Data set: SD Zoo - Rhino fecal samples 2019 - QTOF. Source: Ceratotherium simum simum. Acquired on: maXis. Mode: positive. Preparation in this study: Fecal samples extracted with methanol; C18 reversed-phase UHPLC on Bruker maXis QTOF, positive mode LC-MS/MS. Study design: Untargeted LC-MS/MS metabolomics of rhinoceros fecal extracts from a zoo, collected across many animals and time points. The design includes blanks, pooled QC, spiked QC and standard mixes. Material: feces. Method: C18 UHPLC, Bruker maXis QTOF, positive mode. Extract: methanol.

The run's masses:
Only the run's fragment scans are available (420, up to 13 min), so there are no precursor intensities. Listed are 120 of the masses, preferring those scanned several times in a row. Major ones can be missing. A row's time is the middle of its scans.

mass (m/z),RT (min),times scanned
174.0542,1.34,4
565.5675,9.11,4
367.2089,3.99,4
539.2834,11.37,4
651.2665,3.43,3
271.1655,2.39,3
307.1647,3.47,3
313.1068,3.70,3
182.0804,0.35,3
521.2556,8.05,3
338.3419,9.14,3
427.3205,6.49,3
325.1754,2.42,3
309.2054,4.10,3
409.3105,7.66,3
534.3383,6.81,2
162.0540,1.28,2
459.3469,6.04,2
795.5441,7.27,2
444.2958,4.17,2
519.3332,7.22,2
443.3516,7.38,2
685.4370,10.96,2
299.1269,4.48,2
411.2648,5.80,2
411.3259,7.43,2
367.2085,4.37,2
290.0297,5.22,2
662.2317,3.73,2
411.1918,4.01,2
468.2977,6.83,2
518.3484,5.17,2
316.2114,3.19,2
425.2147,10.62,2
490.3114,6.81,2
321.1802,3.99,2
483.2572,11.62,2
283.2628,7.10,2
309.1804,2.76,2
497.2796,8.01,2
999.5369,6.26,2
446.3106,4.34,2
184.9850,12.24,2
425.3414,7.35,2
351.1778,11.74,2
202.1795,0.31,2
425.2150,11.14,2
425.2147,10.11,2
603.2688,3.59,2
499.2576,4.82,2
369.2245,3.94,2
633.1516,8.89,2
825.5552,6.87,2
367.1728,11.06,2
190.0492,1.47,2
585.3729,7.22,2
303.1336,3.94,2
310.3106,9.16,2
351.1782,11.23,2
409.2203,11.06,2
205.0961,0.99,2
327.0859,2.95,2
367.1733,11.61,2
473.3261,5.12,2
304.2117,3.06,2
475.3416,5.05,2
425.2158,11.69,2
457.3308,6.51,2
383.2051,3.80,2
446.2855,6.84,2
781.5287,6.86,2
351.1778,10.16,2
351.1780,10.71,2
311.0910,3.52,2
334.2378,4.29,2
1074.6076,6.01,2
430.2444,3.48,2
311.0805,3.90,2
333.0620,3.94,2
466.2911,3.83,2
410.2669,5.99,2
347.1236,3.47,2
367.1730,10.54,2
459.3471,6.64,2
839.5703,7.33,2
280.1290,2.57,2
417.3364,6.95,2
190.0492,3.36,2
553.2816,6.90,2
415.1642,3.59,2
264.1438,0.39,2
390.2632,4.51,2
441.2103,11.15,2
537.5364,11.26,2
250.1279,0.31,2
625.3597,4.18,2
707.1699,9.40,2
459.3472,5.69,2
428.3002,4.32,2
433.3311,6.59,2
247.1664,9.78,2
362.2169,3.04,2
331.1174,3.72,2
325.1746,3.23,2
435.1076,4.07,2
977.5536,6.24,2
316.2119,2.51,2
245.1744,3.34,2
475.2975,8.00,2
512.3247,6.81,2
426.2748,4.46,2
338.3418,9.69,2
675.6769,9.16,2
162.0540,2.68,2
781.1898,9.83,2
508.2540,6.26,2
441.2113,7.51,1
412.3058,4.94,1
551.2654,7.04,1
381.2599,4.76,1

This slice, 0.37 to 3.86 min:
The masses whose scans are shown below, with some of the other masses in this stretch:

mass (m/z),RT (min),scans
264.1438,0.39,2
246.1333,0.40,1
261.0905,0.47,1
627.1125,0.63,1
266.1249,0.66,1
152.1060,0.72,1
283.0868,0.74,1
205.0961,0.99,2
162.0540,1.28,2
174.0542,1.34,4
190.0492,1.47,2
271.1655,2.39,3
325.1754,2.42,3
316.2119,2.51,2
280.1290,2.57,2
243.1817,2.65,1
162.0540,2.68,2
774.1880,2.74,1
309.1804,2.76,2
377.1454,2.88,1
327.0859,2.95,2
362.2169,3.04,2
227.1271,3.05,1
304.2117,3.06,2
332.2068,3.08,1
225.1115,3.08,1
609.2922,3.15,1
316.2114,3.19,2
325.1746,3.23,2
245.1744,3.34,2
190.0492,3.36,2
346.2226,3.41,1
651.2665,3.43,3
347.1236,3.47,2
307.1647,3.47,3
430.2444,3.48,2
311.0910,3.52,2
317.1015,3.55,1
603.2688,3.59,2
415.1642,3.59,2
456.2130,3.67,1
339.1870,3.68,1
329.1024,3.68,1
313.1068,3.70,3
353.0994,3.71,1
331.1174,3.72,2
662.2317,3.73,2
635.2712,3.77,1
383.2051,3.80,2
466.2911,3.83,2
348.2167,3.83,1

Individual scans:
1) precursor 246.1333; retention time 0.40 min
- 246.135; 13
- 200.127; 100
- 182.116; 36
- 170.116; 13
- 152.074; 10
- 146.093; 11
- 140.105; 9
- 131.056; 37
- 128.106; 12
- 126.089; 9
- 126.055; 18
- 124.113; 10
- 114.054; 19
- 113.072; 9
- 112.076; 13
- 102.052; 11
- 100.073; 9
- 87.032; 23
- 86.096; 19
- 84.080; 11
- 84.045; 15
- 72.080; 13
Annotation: C11H20NO5+; most likely C11H19NO5 as [M+H]+. No structure assigned.
Assigned peaks: 72.080: C4H10N+ loss of C7H10O5; 84.045: C4H6NO+ loss of C7H14O4; 84.080: C5H10N+ loss of C6H10O5; 86.096: C5H12N+ loss of C6H8O5; 100.073: C5H10NO+ loss of C6H10O4; 102.052: C4H8NO2+ loss of C7H12O3; 112.076: C6H10NO+ loss of C5H10O4; 114.054: C5H8NO2+ loss of C6H12O3; 124.113: C8H14N+ loss of C3H6O5; 126.055: C6H8NO2+ loss of C5H12O3; 126.089: C7H12NO+ loss of C4H8O4; 128.106: C7H14NO+ loss of C4H6O4; 140.105: C8H14NO+ loss of C3H6O4; 170.116: C9H16NO2+ loss of C2H4O3; 182.116: C10H16NO2+ loss of CH2O2 + H2O; 200.127: C10H18NO3+ loss of CH2O2

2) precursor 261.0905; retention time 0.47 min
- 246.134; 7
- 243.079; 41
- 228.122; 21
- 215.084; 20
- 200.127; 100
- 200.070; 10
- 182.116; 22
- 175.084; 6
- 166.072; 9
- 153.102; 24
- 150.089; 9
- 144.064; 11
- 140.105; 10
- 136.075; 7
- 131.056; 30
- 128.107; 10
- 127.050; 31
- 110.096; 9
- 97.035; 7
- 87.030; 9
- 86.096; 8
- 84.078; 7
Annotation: Mass differences fit H2O to 243.079, CH2O2 to 215.084. By mass alone: 110.096 C7H12N+, 86.096 C5H12N+. Formula: undetermined. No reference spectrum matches.

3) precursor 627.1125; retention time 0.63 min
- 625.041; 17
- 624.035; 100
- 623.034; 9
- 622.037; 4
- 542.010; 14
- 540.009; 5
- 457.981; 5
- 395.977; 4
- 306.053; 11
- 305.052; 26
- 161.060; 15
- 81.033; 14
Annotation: Ion formula probably C20H29N4O15P2+. Some main peaks are unassigned, so the spectrum may be mixed.

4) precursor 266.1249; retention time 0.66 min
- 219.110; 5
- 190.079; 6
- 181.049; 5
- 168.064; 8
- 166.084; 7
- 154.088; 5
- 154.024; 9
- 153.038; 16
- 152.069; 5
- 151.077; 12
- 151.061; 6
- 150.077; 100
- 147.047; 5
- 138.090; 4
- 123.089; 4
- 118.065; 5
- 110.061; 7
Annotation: C11H16N5O3+; most likely C11H15N5O3 as [M+H]+. No structure assigned. Class: Purine nucleosides.
Assigned peaks: 110.061: C6H8NO+ loss of C5H8N4O2; 118.065: C8H8N+ loss of C3H8N4O3; 123.089: C7H11N2+ loss of C4H5N3O3; 138.090: C8H12NO+ loss of C3H4N4O2; 150.077: C6H8N5+ loss of C5H8O3; 151.061: C6H7N4O+ loss of C5H9NO2; 152.069: C8H10NO2+ loss of C3H6N4O; 153.038: C5H5N4O2+ loss of C6H11NO; 154.024: C5H4N3O3+ loss of C6H12N2; 166.084: C9H12NO2+ loss of C2H4N4O; 168.064: C8H10NO3+ loss of C3H6N4

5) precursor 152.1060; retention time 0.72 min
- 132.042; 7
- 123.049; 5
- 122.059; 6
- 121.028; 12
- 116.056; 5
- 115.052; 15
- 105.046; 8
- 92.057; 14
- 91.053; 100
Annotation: The ion is C9H14NO+. Class: Benzene and substituted derivatives.
Assigned peaks: 91.053: C7H7+ loss of C2H7NO; 122.059: C7H8NO+ loss of C2H6

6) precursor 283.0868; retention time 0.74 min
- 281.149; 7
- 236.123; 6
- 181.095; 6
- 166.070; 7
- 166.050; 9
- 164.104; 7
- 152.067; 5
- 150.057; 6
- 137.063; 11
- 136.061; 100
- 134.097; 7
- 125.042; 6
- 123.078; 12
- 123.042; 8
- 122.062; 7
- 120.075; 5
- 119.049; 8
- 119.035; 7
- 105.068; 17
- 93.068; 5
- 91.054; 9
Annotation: Ranked ion formulas (unconfirmed): C11H15N4O3S+, score 0.12. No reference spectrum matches.

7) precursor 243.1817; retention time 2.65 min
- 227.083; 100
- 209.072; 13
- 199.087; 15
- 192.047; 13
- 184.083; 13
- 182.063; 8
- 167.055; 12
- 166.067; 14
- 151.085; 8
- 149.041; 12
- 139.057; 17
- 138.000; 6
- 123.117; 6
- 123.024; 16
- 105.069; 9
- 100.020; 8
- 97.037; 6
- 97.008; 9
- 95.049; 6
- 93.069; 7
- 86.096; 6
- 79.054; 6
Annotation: By mass alone: 123.117 C9H15+, 86.096 C5H12N+, 79.054 C6H7+. Formula: undetermined. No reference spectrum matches.

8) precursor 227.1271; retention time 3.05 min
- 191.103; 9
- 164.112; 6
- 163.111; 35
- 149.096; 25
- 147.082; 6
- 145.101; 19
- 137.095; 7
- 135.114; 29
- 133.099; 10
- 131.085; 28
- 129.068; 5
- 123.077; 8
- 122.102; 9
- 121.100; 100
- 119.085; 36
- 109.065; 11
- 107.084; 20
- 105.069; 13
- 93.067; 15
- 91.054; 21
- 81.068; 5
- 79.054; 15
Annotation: C12H19O4+; most likely C12H18O4 as [M+H]+. No structure assigned.
Assigned peaks: 79.054: C6H7+ loss of C6H12O4; 81.068: C6H9+ loss of C6H10O4; 91.054: C7H7+ loss of C5H12O4; 105.069: C8H9+ loss of C4H10O4; 107.084: C8H11+ loss of C4H8O4; 109.065: C7H9O+ loss of C5H10O3; 119.085: C9H11+ loss of C3H8O4; 121.100: C9H13+ loss of C3H6O4; 129.068: C10H9+; 131.085: C10H11+; 133.099: C10H13+ loss of C2H6O4; 135.114: C10H15+ loss of C2H4O4; 137.095: C9H13O+ loss of C3H6O3; 145.101: C11H13+; 149.096: C10H13O+ loss of C2H6O3; 163.111: C11H15O+ loss of CH2O2 + H2O; 191.103: C12H15O2+ loss of 2 H2O
Chance of each structure for C12H18O4 [M+H]+: 0.16 12-hydroxyjasmonic acid, O=C(O)CC1CCC(=O)C1CC=CCCO; 0.10 5-[4-(5-oxooxolan-2-yl)butyl]oxolan-2-one, O=C1CCC(CCCCC2CCC(=O)O2)O1; 0.03 3-(2-oxo-1-oxaspiro[4.5]decan-4-yl)propanoic acid, O=C(O)CCC1CC(=O)OC12CCCCC2; 0.71 not listed

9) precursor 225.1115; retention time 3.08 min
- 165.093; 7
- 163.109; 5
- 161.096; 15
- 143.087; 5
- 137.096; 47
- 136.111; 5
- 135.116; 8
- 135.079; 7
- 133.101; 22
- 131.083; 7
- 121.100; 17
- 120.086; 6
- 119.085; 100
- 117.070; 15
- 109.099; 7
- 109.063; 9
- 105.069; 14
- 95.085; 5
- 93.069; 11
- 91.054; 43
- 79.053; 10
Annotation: The ion is C12H17O4+.
Assigned peaks: 79.053: C6H7+ loss of C6H10O4; 91.054: C7H7+ loss of C5H10O4; 93.069: C7H9+ loss of C5H8O4; 95.085: C7H11+ loss of C5H6O4; 105.069: C8H9+ loss of C4H8O4; 109.063: C7H9O+ loss of C5H8O3; 109.099: C8H13+ loss of C4H4O4; 117.070: C9H9+ loss of C3H8O4; 119.085: C9H11+ loss of C3H6O4; 121.100: C9H13+ loss of C3H4O4; 131.083: C10H11+ loss of C2H6O4; 133.101: C10H13+ loss of C2H4O4; 135.079: C9H11O+ loss of C3H6O3; 135.116: C10H15+ loss of C2H2O4; 137.096: C9H13O+ loss of C3H4O3; 161.096: C11H13O+ loss of CH2O2 + H2O; 163.109: C11H15O+ loss of CH2O3

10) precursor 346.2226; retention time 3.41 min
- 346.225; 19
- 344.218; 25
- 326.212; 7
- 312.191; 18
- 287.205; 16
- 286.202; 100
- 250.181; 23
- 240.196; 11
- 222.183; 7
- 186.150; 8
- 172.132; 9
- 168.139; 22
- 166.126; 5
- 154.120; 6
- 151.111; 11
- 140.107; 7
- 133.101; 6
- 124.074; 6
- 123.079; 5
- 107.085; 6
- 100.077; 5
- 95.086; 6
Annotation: C17H32NO6+; most likely C17H31NO6 as [M+H]+. No structure assigned.
Assigned peaks: 95.086: C7H11+; 107.085: C8H11+; 123.079: C8H11O+; 124.074: C7H10NO+; 133.101: C10H13+; 140.107: C8H14NO+; 151.111: C10H15O+ loss of C7H17NO5; 154.120: C9H16NO+ loss of C8H16O5; 172.132: C9H18NO2+ loss of C8H14O4; 222.183: C14H24NO+ loss of C3H8O5; 240.196: C14H26NO2+ loss of C3H6O4; 286.202: C15H28NO4+ loss of C2H4O2

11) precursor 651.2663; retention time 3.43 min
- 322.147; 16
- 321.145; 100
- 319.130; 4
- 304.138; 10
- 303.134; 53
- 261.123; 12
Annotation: Ion formula probably C33H39N4O10+.

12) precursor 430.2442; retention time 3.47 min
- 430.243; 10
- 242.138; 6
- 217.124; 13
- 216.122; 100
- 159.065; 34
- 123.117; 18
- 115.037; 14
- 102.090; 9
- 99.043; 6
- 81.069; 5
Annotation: [M+H]+ of C21H35NO8, probably COC(=O)CCC(=O)OCCN1C(C)(C)CC(OC(=O)CCC(=O)OC)CC1(C)C. Class: Carboxylic acids and derivatives.
Assigned peaks: 81.069: C6H9+; 99.043: C5H7O2+; 102.090: C5H12NO+; 115.037: C5H7O3+ (piece *C(=O)CCC(=O)OC); 123.117: C9H15+; 159.065: C7H11O4+ (piece *CCOC(=O)CCC(=O)OC); 216.122: C10H18NO4+; 242.138: C12H20NO4+ loss of C9H16O4; 430.243: C21H36NO8+ (precursor)
Chance of each structure for C21H35NO8 [M+H]+: 0.78 COC(=O)CCC(=O)OCCN1C(C)(C)CC(OC(=O)CCC(=O)OC)CC1(C)C; 0.22 not listed

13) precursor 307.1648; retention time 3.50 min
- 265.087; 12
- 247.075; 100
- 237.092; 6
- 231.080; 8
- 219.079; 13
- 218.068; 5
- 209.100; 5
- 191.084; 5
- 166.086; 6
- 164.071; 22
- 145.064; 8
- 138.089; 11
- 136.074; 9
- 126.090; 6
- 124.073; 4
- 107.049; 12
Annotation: The ion is C16H23N2O4+. This scan alone may not settle the call. Some main peaks are unassigned, so the spectrum may be mixed.

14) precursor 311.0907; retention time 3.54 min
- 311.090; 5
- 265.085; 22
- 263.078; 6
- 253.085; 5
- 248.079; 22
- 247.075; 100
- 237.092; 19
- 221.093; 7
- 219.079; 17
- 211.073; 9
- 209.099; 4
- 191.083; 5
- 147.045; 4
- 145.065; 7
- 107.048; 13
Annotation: C18H15O5+; most likely C18H14O5 as [M+H]+. No structure assigned.
Assigned peaks: 107.048: C7H7O+; 145.065: C10H9O+ loss of C8H6O4; 191.083: C15H11+ loss of C3H4O5; 211.073: C14H11O2+ loss of C4H4O3; 219.079: C16H11O+ loss of C2H4O4; 221.093: C16H13O+ loss of C2H2O4; 247.075: C17H11O2+ loss of CH2O2 + H2O; 253.085: C16H13O3+ loss of C2H2O2; 265.085: C17H13O3+ loss of CH2O2; 311.090: C18H15O5+ (precursor)

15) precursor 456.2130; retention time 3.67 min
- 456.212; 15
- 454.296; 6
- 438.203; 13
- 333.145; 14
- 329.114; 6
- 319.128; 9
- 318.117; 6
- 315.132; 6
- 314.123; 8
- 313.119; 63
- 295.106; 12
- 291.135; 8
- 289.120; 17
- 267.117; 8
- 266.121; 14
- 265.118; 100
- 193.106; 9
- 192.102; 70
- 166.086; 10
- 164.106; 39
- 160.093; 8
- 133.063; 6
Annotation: Ion formula probably C24H30N3O6+.
Assigned peaks: 133.063: C9H9O+; 164.106: C10H14NO+; 166.086: C9H12NO2+; 192.102: C11H14NO2+; 267.117: C21H15+; 289.120: C20H17O2+ loss of C4H13N3O4; 291.135: C20H19O2+ loss of C4H11N3O4; 438.203: C24H28N3O5+ loss of H2O; 456.212: C24H30N3O6+ (precursor)

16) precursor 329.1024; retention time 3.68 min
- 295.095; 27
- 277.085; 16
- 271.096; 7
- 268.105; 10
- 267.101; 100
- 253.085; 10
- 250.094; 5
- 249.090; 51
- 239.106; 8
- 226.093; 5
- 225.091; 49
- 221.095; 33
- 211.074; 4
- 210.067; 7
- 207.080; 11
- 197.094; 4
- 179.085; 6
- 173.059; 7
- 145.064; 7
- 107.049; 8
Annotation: C18H17O6+; most likely C18H16O6 as [M+H]+. No structure assigned.
Assigned peaks: 107.049: C7H7O+; 145.064: C10H9O+ loss of C8H8O5; 173.059: C11H9O2+ loss of C7H8O4; 179.085: C14H11+ loss of C4H6O6; 197.094: C14H13O+ loss of C4H4O5; 207.080: C15H11O+ loss of C3H6O5; 211.074: C14H11O2+ loss of C4H6O4; 221.095: C16H13O+ loss of C2H4O5; 225.091: C15H13O2+ loss of C3H4O4; 239.106: C16H15O2+ loss of C2H2O4; 249.090: C17H13O2+ loss of CH4O4; 253.085: C16H13O3+ loss of C2H4O3; 267.101: C17H15O3+ loss of CH2O3; 271.096: C16H15O4+ loss of C2H2O2

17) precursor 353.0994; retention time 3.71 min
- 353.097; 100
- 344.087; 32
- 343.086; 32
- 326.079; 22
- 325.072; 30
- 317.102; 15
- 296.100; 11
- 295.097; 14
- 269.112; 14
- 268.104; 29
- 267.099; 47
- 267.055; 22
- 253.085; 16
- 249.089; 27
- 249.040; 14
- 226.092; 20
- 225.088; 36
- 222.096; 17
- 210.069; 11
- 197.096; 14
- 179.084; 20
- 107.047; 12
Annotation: C18H18NaO6+; most likely C18H18O6 as [M+Na]+. No structure assigned. This scan alone may not settle the call.
Assigned peaks: 179.084: C14H11+ loss of C4H7NaO6; 197.096: C14H13O+ loss of C4H5NaO5; 249.040: C12H9O6+ loss of C6H9Na; 253.085: C16H13O3+ loss of C2H5NaO3; 269.112: C15H18NaO3+ loss of C3O3; 295.097: C18H15O4+; 317.102: C17H17O6+ loss of CHNa; 353.097: C18H18NaO6+ (precursor)

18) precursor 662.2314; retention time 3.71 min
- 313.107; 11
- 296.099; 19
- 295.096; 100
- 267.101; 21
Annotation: Ranked ion formulas (unconfirmed): C28H40NO17+, score 0.25. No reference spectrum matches.

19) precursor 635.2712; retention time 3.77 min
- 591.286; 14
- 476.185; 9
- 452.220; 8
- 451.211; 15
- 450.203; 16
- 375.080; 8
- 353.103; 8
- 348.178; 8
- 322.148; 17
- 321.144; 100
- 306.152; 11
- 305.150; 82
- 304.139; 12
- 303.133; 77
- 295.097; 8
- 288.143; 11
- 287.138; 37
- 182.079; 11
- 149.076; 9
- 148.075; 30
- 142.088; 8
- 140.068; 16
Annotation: Ion formula probably C33H39N4O9+. This scan alone may not settle the call.
Assigned peaks: 148.075: C9H10NO+; 182.079: C9H12NO3+

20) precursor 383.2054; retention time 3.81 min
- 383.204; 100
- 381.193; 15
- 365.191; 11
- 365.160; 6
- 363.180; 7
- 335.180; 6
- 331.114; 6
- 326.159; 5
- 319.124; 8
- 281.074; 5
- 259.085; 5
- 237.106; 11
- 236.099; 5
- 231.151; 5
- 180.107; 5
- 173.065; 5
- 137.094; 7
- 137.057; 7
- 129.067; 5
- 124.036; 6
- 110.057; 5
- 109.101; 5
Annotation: Ion formula probably C24H31O2S+. This scan alone may not settle the call.

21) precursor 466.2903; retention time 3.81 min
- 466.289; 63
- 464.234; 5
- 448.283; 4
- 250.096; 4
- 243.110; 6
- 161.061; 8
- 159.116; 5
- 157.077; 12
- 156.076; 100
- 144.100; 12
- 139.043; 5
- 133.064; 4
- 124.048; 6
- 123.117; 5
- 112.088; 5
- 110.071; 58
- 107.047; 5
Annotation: Ion formula probably C24H40N3O6+.
Assigned peaks: 110.071: C5H8N3+; 123.117: C9H15+; 124.048: C5H6N3O+; 133.064: C9H9O+; 144.100: C7H14NO2+; 156.076: C6H10N3O2+; 159.116: C12H15+; 243.110: C14H15N2O2+; 250.096: C15H12N3O+; 448.283: C24H38N3O5+ loss of H2O; 466.289: C24H40N3O6+ (precursor)

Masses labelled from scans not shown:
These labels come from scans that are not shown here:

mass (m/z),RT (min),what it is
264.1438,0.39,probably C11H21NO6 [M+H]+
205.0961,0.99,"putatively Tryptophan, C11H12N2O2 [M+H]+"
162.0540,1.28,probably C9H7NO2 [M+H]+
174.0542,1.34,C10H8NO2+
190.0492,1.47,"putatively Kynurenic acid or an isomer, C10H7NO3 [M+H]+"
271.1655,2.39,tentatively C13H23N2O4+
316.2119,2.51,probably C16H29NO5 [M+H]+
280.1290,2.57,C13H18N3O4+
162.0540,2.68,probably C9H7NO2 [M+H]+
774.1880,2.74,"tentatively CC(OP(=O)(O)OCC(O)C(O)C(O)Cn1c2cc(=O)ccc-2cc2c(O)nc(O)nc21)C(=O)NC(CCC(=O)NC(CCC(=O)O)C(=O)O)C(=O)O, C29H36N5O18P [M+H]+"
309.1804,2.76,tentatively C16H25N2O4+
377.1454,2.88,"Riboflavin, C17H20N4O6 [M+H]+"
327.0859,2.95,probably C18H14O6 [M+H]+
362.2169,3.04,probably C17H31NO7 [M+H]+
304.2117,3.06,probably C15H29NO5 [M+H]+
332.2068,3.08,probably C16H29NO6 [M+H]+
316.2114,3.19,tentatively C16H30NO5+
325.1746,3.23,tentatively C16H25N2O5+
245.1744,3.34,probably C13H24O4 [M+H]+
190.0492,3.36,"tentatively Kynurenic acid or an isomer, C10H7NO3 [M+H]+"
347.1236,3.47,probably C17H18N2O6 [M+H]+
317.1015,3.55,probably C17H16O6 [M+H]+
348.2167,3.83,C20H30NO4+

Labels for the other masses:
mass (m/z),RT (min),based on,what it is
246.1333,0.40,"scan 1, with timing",probably [M+H-H2O]+ of the molecule that gives 264.1438 (C11H21NO6)
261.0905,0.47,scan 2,unlabelled
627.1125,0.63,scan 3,tentatively C20H29N4O15P2+ (the spectrum may be mixed)
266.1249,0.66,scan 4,probably C11H15N5O3 [M+H]+
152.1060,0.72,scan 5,C9H14NO+
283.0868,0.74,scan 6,unlabelled
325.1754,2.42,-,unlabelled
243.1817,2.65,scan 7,unlabelled
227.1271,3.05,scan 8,probably C12H18O4 [M+H]+
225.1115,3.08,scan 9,C12H17O4+
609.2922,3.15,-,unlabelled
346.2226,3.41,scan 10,probably C17H31NO6 [M+H]+
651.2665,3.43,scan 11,tentatively C33H39N4O10+
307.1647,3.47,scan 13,probably C16H23N2O4+ (the spectrum may be mixed)
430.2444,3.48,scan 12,"likely COC(=O)CCC(=O)OCCN1C(C)(C)CC(OC(=O)CCC(=O)OC)CC1(C)C, C21H35NO8 [M+H]+, usually a lab contaminant"
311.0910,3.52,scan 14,probably C18H14O5 [M+H]+
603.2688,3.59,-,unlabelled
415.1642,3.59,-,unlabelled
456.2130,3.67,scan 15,tentatively C24H30N3O6+
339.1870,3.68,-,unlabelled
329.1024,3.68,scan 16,probably C18H16O6 [M+H]+
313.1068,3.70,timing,probably [M+H-H2O]+ of the molecule that gives 353.0994 (C18H18O6)
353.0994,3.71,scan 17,probably C18H18O6 [M+Na]+
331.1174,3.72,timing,probably [M+H]+ of the molecule that gives 353.0994 (C18H18O6)
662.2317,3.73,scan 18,unlabelled
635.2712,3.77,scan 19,tentatively C33H39N4O9+
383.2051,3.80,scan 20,tentatively C24H31O2S+
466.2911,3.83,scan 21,tentatively C24H40N3O6+

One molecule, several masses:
- At 0.39 min, 2 masses probably come from one molecule, C11H21NO6: 264.1438 [M+H]+ and 246.1333 [M+H-H2O]+.
- At 3.71 min, 3 masses probably come from one molecule, C18H18O6: 353.0994 [M+Na]+, 331.1174 [M+H]+ and 313.1068 [M+H-H2O]+.